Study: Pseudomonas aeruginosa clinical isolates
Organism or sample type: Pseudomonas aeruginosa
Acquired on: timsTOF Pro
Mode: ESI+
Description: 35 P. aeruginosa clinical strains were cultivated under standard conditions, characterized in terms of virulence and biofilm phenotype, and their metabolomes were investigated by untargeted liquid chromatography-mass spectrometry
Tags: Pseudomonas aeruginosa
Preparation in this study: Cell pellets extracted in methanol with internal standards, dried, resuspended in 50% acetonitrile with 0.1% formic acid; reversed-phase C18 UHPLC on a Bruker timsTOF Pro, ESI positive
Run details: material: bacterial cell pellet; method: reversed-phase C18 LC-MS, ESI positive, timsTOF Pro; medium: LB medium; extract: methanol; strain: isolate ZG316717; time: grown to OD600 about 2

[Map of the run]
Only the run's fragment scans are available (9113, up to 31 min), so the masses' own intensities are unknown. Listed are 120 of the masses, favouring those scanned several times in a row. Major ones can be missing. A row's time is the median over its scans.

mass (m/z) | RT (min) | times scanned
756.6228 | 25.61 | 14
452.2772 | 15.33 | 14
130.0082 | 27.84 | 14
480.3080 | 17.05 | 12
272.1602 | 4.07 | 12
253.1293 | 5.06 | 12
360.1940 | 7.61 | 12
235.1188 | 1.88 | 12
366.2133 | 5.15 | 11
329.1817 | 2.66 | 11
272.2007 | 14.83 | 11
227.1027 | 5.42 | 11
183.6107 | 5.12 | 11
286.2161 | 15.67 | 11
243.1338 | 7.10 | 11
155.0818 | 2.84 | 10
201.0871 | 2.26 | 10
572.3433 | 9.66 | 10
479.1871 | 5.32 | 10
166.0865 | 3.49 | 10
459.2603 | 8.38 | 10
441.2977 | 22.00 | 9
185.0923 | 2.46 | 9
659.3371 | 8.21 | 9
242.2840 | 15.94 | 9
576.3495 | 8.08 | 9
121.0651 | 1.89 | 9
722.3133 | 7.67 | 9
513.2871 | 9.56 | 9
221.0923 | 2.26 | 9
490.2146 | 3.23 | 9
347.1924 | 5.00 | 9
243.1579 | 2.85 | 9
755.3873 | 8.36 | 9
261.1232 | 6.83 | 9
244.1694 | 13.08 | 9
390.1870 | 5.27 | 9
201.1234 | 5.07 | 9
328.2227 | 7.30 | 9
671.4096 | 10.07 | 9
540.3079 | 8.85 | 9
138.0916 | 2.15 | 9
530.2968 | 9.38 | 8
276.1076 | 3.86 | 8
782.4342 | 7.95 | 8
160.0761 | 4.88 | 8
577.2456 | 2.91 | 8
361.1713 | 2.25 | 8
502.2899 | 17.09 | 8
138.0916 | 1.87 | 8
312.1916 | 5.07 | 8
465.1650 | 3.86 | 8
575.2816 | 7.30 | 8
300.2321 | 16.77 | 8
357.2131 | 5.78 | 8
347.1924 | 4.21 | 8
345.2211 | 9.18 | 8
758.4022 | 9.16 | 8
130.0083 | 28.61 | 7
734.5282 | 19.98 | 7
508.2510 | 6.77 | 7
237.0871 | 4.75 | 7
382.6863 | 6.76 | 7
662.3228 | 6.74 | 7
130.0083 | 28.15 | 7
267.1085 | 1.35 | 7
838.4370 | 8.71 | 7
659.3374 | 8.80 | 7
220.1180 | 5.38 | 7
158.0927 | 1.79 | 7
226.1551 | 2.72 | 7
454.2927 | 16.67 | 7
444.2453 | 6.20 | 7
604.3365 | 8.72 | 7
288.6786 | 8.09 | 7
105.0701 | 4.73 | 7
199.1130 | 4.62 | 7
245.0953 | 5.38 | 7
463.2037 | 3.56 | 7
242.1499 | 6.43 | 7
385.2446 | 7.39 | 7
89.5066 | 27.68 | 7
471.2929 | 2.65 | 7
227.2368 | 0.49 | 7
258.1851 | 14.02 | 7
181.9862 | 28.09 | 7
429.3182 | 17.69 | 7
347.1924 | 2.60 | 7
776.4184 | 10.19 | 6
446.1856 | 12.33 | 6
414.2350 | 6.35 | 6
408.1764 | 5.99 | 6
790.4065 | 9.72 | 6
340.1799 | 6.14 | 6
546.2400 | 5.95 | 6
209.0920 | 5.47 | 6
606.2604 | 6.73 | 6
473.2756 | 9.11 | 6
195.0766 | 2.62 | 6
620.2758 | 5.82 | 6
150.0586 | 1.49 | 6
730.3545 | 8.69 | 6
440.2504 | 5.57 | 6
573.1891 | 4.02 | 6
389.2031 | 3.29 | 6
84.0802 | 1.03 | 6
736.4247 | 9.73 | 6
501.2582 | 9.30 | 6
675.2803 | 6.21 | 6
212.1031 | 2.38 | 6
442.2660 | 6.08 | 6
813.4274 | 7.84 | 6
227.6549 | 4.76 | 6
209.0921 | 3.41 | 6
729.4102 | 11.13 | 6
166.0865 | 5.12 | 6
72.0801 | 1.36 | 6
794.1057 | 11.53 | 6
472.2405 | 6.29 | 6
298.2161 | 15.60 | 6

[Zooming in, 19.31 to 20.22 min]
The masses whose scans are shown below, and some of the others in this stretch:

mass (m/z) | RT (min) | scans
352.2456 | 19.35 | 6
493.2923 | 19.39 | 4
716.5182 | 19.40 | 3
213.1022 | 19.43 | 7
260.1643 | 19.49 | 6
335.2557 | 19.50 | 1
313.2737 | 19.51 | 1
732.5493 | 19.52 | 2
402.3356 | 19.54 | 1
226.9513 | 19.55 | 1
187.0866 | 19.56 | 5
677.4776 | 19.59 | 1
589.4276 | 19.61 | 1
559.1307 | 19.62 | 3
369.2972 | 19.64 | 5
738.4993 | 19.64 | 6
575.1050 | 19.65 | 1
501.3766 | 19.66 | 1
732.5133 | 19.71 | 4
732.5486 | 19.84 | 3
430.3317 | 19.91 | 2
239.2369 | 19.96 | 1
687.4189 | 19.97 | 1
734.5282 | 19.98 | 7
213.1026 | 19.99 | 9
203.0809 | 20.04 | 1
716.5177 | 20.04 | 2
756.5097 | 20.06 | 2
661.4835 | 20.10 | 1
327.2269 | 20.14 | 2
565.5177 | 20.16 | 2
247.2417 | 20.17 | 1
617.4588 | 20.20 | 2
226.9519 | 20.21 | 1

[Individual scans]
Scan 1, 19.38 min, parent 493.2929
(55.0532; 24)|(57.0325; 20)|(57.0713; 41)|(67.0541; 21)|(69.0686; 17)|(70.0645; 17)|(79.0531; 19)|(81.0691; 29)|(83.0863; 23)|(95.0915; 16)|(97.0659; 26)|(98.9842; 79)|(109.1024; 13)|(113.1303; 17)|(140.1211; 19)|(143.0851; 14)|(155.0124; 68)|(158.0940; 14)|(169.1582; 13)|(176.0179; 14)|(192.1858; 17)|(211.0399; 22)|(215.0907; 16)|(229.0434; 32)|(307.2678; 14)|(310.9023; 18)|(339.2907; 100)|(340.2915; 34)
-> Low-mass fragments fit 143.0851 C11H11+, 83.0863 C6H11+, 81.0691 C6H9+, 70.0645 C4H8N+, 67.0541 C5H7+. No confident formula. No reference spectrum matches.

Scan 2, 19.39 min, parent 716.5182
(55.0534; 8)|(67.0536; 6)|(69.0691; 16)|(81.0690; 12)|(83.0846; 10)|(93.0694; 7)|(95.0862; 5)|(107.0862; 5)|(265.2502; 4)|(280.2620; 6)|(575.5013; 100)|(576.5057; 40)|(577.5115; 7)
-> Level 3: PE 34:2 | C39H74NO8P | [M+H]+.
Peak formulas, by exact mass:
  575.5013: C37H67O4+
  107.0862: C8H11+
  95.0862: C7H11+
  93.0694: C7H9+
  83.0846: C6H11+
  81.0690: C6H9+
  69.0691: C5H9+
  67.0536: C5H7+
  55.0534: C4H7+

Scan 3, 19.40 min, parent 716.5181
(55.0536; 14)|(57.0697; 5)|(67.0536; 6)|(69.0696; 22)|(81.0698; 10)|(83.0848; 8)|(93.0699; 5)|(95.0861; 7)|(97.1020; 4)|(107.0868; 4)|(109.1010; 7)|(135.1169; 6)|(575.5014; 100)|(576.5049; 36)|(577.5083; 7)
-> phosphatidylethanolamine; PE 34:2; C39H74NO8P; [M+H]+.
Peak formulas, by exact mass:
  575.5014: C37H67O4+
  135.1169: C10H15+
  109.1010: C8H13+
  97.1020: C7H13+
  95.0861: C7H11+
  93.0699: C7H9+
  83.0848: C6H11+
  81.0698: C6H9+
  69.0696: C5H9+
  67.0536: C5H7+
  57.0697: C4H9+
  55.0536: C4H7+

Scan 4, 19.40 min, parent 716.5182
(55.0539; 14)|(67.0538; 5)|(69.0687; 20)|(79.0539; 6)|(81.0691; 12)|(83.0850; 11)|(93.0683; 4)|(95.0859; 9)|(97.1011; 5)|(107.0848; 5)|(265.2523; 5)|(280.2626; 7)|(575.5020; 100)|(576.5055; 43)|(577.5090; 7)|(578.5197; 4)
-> Lipid: PE 34:2 (C39H74NO8P, [M+H]+).
Peak formulas, by exact mass:
  575.5020: C37H67O4+
  280.2626: C18H34NO+
  265.2523: C18H33O+
  107.0848: C8H11+
  97.1011: C7H13+
  95.0859: C7H11+
  83.0850: C6H11+
  81.0691: C6H9+
  79.0539: C6H7+
  67.0538: C5H7+
  55.0539: C4H7+

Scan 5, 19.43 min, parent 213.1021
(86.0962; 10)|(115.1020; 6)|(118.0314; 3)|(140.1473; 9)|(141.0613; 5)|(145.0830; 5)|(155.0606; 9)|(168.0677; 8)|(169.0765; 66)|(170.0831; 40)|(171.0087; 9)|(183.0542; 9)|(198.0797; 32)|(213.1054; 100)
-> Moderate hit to Harmine, COc1ccc2c(c1)[nH]c1c(C)nccc12; C13H12N2O as [M+H]+. The formula is firmer than the structure. Class: Alkaloids and derivatives / Harmala alkaloids.
Peak formulas, by exact mass:
  198.0797: C12H10N2O+•
  170.0831: C11H10N2+•
  169.0765: C11H9N2+ (loss of C2H4O)
  168.0677: C11H8N2+•
  155.0606: C10H7N2+ (loss of C3H6O)

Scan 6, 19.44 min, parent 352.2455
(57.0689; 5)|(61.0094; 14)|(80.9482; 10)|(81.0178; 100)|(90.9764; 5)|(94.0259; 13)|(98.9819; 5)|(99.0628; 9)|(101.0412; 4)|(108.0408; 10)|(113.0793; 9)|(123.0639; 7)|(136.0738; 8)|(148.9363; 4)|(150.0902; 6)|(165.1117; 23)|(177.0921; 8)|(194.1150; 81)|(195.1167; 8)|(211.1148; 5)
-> Likely formula C18H35NO4 ([M+Na]+, ion C18H35NNaO4+). This scan alone may not settle the call. Estimated probability 0.71.
Peak formulas, by exact mass:
  194.1150: C9H17NNaO2+
  177.0921: C11H13O2+
  165.1117: C7H17O4+
  136.0738: C6H11NNaO+
  94.0259: C3H5NNaO+
Structure candidates for C18H35NO4 [M+Na]+, most likely first:
  CCCCCCCCC1OOC(CCCCCCCC(N)=O)O1 (in silico): 0.11
  other: 0.89

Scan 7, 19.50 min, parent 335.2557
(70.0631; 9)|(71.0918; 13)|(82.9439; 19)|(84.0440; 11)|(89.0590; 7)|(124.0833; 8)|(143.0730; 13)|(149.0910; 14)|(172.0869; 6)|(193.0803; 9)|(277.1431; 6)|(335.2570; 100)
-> The ion is C19H36NaO3+. This ion alone may not settle the call.

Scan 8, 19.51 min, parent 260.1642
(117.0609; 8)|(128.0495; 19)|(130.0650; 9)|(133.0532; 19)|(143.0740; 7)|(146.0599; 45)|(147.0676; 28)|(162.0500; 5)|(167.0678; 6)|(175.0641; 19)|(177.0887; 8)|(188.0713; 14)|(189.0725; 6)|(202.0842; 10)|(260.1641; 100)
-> [M+H]+ of C16H21NO2; best candidate, uncertain: 2-heptyl-3-hydroxy-4(1H)-Quinolone, CCCCCCCc1nc2ccccc2c(O)c1O. Estimated probability 0.67. Likely class: Quinolines and derivatives.
Peak formulas, by exact mass:
  260.1641: precursor
  188.0713: C11H10NO2+ (loss of C5H12)
  147.0676: C9H9NO+•
  146.0599: C9H8NO+
  143.0740: C10H9N+•
  133.0532: C8H7NO+•
  130.0650: C9H8N+
  128.0495: C9H6N+
Structure candidates for C16H21NO2 [M+H]+, most likely first:
  2-heptyl-3-hydroxy-4(1H)-Quinolone, CCCCCCCc1nc2ccccc2c(O)c1O: 0.67
  other: 0.33

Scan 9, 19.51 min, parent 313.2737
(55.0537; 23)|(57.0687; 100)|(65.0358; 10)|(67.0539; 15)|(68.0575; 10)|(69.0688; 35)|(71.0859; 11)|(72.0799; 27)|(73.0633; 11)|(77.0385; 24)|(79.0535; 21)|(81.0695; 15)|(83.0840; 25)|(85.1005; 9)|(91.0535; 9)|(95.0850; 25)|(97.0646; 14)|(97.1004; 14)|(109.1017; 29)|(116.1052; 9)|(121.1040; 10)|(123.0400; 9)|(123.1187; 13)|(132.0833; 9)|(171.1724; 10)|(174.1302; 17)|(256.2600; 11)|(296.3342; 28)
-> The ion is C19H37O3+.

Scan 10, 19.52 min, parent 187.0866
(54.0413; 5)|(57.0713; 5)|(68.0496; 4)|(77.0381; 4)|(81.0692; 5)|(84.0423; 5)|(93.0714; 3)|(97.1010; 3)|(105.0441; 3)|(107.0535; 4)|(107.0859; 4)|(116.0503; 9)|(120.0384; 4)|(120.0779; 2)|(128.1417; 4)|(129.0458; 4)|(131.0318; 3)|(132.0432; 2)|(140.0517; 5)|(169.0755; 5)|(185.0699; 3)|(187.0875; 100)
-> Likely formula C11H10N2O ([M+H]+, ion C11H11N2O+).

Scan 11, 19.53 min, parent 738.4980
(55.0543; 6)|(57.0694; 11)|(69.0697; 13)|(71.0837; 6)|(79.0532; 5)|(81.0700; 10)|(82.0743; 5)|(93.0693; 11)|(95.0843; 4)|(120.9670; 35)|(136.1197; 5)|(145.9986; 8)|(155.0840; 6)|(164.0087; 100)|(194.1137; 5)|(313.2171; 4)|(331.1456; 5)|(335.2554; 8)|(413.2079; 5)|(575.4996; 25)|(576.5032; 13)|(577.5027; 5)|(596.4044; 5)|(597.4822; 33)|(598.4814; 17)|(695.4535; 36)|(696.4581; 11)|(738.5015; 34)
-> Precursor loses C2H8NO4P to 597.4822. Low-mass fragments fit 93.0693 C7H9+, 81.0700 C6H9+, 69.0697 C5H9+, 57.0694 C4H9+, 55.0543 C4H7+. No confident formula. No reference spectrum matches.

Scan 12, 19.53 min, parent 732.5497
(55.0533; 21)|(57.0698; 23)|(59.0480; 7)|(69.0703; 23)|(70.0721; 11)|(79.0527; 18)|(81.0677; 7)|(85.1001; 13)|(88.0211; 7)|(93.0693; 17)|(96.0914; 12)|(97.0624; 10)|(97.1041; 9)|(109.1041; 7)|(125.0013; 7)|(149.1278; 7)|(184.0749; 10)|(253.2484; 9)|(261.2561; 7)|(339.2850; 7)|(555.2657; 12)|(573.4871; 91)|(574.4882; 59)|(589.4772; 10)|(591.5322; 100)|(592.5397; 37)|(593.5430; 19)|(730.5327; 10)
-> Formula only (level 4): ion C40H79NO8P+; adduct uncertain.
Peak formulas, by exact mass:
  591.5322: C38H71O4+
  589.4772: C37H66O3P+
  573.4871: C37H65O4+
  184.0749: C12H10NO+
  93.0693: C7H9+
  69.0703: C5H9+
  57.0698: C4H9+
  55.0533: C4H7+

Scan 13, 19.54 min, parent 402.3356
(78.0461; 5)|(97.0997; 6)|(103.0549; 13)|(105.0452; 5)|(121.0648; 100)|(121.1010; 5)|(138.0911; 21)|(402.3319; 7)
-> Likely formula C26H43NO2 ([M+H]+, ion C26H44NO2+). Estimated probability 0.90. Likely class: Phenols.
Peak formulas, by exact mass:
  138.0911: C8H12NO+
  121.1010: C9H13+
  121.0648: C8H9O+
  103.0549: C8H7+

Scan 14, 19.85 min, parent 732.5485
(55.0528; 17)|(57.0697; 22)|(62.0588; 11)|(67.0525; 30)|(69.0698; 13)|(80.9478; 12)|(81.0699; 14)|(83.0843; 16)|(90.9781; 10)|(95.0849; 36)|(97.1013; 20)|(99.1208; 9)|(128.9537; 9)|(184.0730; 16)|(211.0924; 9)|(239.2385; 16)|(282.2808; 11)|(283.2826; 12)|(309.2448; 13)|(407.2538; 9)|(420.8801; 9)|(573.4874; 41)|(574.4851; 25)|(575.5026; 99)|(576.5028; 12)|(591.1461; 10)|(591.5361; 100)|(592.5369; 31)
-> Low-mass fragments fit 97.1013 C7H13+, 95.0849 C7H11+, 81.0699 C6H9+, 69.0698 C5H9+, 57.0697 C4H9+. No confident formula. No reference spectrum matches.

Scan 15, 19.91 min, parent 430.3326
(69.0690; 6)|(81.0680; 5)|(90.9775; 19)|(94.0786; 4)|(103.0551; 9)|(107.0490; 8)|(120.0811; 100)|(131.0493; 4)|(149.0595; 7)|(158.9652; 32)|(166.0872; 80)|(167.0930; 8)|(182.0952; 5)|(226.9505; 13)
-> Likely formula C27H43NO3 ([M+H]+, ion C27H44NO3+). Estimated probability 0.96. Likely class: Carboxylic acids and derivatives.
Peak formulas, by exact mass:
  166.0872: C9H12NO2+
  149.0595: C9H9O2+
  131.0493: C9H7O+
  120.0811: C8H10N+
  107.0490: C7H7O+
  103.0551: C8H7+
  69.0690: C5H9+

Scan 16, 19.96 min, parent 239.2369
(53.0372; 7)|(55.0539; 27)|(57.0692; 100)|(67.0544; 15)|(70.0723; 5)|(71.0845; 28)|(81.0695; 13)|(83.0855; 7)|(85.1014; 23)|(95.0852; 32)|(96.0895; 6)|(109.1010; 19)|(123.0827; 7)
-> The ion is C16H31O+. Estimated probability 1.00. Likely class: Fatty Acyls.
Peak formulas, by exact mass:
  109.1010: C8H13+
  95.0852: C7H11+
  85.1014: C6H13+
  83.0855: C6H11+
  81.0695: C6H9+
  67.0544: C5H7+
  57.0692: C4H9+
  55.0539: C4H7+

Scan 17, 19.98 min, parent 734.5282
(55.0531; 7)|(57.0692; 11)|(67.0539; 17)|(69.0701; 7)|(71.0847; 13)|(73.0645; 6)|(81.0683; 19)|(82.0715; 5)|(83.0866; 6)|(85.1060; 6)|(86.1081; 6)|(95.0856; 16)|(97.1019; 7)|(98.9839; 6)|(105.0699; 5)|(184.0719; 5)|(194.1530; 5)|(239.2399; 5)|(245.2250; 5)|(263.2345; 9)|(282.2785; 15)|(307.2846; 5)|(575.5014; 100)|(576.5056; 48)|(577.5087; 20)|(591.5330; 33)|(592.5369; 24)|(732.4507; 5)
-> Low-mass fragments fit 105.0699 C8H9+, 97.1019 C7H13+, 95.0856 C7H11+, 71.0847 C5H11+, 69.0701 C5H9+, 67.0539 C5H7+, 57.0692 C4H9+. No confident formula. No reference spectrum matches.

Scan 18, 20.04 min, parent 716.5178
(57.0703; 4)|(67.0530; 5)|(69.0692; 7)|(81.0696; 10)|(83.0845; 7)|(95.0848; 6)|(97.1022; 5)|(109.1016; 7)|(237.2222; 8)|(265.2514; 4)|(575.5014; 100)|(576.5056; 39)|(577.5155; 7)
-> PE 34:2, C39H74NO8P, [M+H]+; phosphatidylethanolamine by its class-specific fragments.
Peak formulas, by exact mass:
  575.5014: C37H67O4+
  265.2514: C18H33O+
  237.2222: C16H29O+
  109.1016: C8H13+
  97.1022: C7H13+
  95.0848: C7H11+
  81.0696: C6H9+
  69.0692: C5H9+
  57.0703: C4H9+

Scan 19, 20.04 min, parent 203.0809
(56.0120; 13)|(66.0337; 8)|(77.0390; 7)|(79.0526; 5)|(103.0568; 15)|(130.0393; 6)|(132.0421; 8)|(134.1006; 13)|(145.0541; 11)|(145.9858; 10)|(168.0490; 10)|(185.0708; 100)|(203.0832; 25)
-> Likely formula C11H10N2O2 ([M+H]+, ion C11H11N2O2+). Estimated probability 0.91.
Peak formulas, by exact mass:
  203.0832: precursor
  185.0708: C11H9N2O+ (loss of H2O)
  77.0390: C6H5+
  66.0337: C4H4N+
Structure candidates for C11H10N2O2 [M+H]+, most likely first:
  Vasicinone, O=c1c2ccccc2nc2n1CCC2O: 0.39
  other: 0.61

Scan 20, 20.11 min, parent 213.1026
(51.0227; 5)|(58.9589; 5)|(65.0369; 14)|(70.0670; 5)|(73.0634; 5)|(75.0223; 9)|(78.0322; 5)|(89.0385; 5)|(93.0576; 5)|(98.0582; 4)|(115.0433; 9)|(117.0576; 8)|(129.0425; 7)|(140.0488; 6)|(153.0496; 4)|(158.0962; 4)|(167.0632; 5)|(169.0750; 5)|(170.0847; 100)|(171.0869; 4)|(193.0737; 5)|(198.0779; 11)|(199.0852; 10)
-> Likely formula C13H12N2O ([M+H]+, ion C13H13N2O+). Estimated probability 0.95.
Peak formulas, by exact mass:
  198.0779: C12H10N2O+•
  170.0847: C11H10N2+•
  158.0962: C11H12N+ (loss of C2HNO)
  140.0488: C10H6N+ (loss of C3H7NO)
  89.0385: C7H5+
  51.0227: C4H3+
Structure candidates for C13H12N2O [M+H]+, most likely first:
  Harmine, COc1ccc2c(c1)[nH]c1c(C)nccc12: 0.26
  6-Methoxyharman, COc1ccc2[nH]c3c(C)nccc3c2c1: 0.09
  7-methoxy-1-methyl-2H-pyrido[3,4-b]indole, COc1ccc2c3cc[nH]c(C)c-3nc2c1: 0.06
  other: 0.59

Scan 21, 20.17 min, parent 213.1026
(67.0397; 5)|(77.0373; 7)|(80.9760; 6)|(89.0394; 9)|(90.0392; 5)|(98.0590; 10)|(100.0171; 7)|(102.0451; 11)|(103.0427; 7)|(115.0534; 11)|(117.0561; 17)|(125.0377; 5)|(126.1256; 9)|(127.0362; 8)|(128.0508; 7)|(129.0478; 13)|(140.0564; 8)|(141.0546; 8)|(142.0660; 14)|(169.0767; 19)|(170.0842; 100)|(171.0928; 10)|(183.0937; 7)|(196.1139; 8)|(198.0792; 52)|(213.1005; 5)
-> Likely formula C13H12N2O ([M+H]+, ion C13H13N2O+). Estimated probability 0.97.
Peak formulas, by exact mass:
  213.1005: precursor
  198.0792: C12H10N2O+•
  171.0928: C11H11N2+ (loss of C2H2O)
  170.0842: C11H10N2+•
  169.0767: C11H9N2+ (loss of C2H4O)
  142.0660: C10H8N+ (loss of C3H5NO)
  115.0534: C9H7+ (loss of C4H6N2O)
  89.0394: C7H5+
Structure candidates for C13H12N2O [M+H]+, most likely first:
  6-Methoxyharman, COc1ccc2[nH]c3c(C)nccc3c2c1: 0.39
  Harmine, COc1ccc2c(c1)[nH]c1c(C)nccc12: 0.23
  other: 0.38

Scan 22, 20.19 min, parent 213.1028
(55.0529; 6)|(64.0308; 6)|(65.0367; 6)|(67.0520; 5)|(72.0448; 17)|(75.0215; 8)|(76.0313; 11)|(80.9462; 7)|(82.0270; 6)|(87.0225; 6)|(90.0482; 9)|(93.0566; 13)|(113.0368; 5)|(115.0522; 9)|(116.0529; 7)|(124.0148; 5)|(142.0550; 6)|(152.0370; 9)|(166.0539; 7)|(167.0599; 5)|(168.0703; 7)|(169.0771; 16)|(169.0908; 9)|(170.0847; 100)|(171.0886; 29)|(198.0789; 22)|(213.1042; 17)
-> Likely formula C13H12N2O ([M+H]+, ion C13H13N2O+). Estimated probability 0.93.
Peak formulas, by exact mass:
  213.1042: precursor
  198.0789: C12H10N2O+•
  170.0847: C11H10N2+•
  169.0771: C11H9N2+ (loss of C2H4O)
  167.0599: C11H7N2+ (loss of C2H6O)
  93.0566: C6H7N+•
  76.0313: C6H4+•
  72.0448: C3H6NO+
Structure candidates for C13H12N2O [M+H]+, most likely first:
  Harmine, COc1ccc2c(c1)[nH]c1c(C)nccc12: 0.26
  6-Methoxyharman, COc1ccc2[nH]c3c(C)nccc3c2c1: 0.11
  7-methoxy-1-methyl-2H-pyrido[3,4-b]indole, COc1ccc2c3cc[nH]c(C)c-3nc2c1: 0.08
  other: 0.55

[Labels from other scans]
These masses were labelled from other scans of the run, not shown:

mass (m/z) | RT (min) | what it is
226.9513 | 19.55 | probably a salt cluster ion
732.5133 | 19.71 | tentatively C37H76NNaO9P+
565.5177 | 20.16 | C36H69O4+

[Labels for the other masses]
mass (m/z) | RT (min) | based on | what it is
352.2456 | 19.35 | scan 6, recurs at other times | probably C18H35NO4 [M+Na]+ (perhaps background, or a peak's tail)
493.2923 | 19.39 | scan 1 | not assigned
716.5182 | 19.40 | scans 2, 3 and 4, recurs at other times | PE 34:2, C39H74NO8P [M+H]+ (perhaps background, or a peak's tail)
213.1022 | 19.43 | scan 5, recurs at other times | tentatively Harmine or an isomer, C13H12N2O [M+H]+ (perhaps background, or a peak's tail)
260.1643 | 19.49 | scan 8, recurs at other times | tentatively 2-heptyl-3-hydroxy-4(1H)-Quinolone, C16H21NO2 [M+H]+ (perhaps background, or a peak's tail)
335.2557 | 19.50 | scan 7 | probably C19H36NaO3+
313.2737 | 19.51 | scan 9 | probably C19H37O3+
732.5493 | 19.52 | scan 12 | C40H79NO8P+
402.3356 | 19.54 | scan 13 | probably C26H43NO2 [M+H]+
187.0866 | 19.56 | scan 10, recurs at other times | probably C11H10N2O [M+H]+ (perhaps background, or a peak's tail)
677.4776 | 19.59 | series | likely a PEG-type polymer or detergent, one of a series 44.026 Da apart in neutral mass
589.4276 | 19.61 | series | likely a PEG-type polymer or detergent, one of a series 44.026 Da apart in neutral mass
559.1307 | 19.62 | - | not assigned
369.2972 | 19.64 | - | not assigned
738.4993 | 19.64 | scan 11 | not assigned
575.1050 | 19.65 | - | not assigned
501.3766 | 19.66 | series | likely a PEG-type polymer or detergent, one of a series 44.026 Da apart in neutral mass
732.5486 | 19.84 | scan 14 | not assigned
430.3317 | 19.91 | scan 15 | probably C27H43NO3 [M+H]+
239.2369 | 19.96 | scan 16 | C16H31O+
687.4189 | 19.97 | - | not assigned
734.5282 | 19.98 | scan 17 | not assigned
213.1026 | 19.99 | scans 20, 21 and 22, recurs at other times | probably C13H12N2O [M+H]+ (perhaps background, or a peak's tail)
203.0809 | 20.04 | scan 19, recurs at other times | probably C11H10N2O2 [M+H]+ (perhaps background, or a peak's tail)
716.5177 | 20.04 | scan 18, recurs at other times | PE 34:2, C39H74NO8P [M+H]+ (perhaps background, or a peak's tail)
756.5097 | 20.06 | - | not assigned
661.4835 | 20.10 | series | likely a PEG-type polymer or detergent, one of a series 44.026 Da apart in neutral mass
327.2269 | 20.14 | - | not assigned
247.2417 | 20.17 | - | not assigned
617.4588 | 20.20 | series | likely a PEG-type polymer or detergent, one of a series 44.026 Da apart in neutral mass
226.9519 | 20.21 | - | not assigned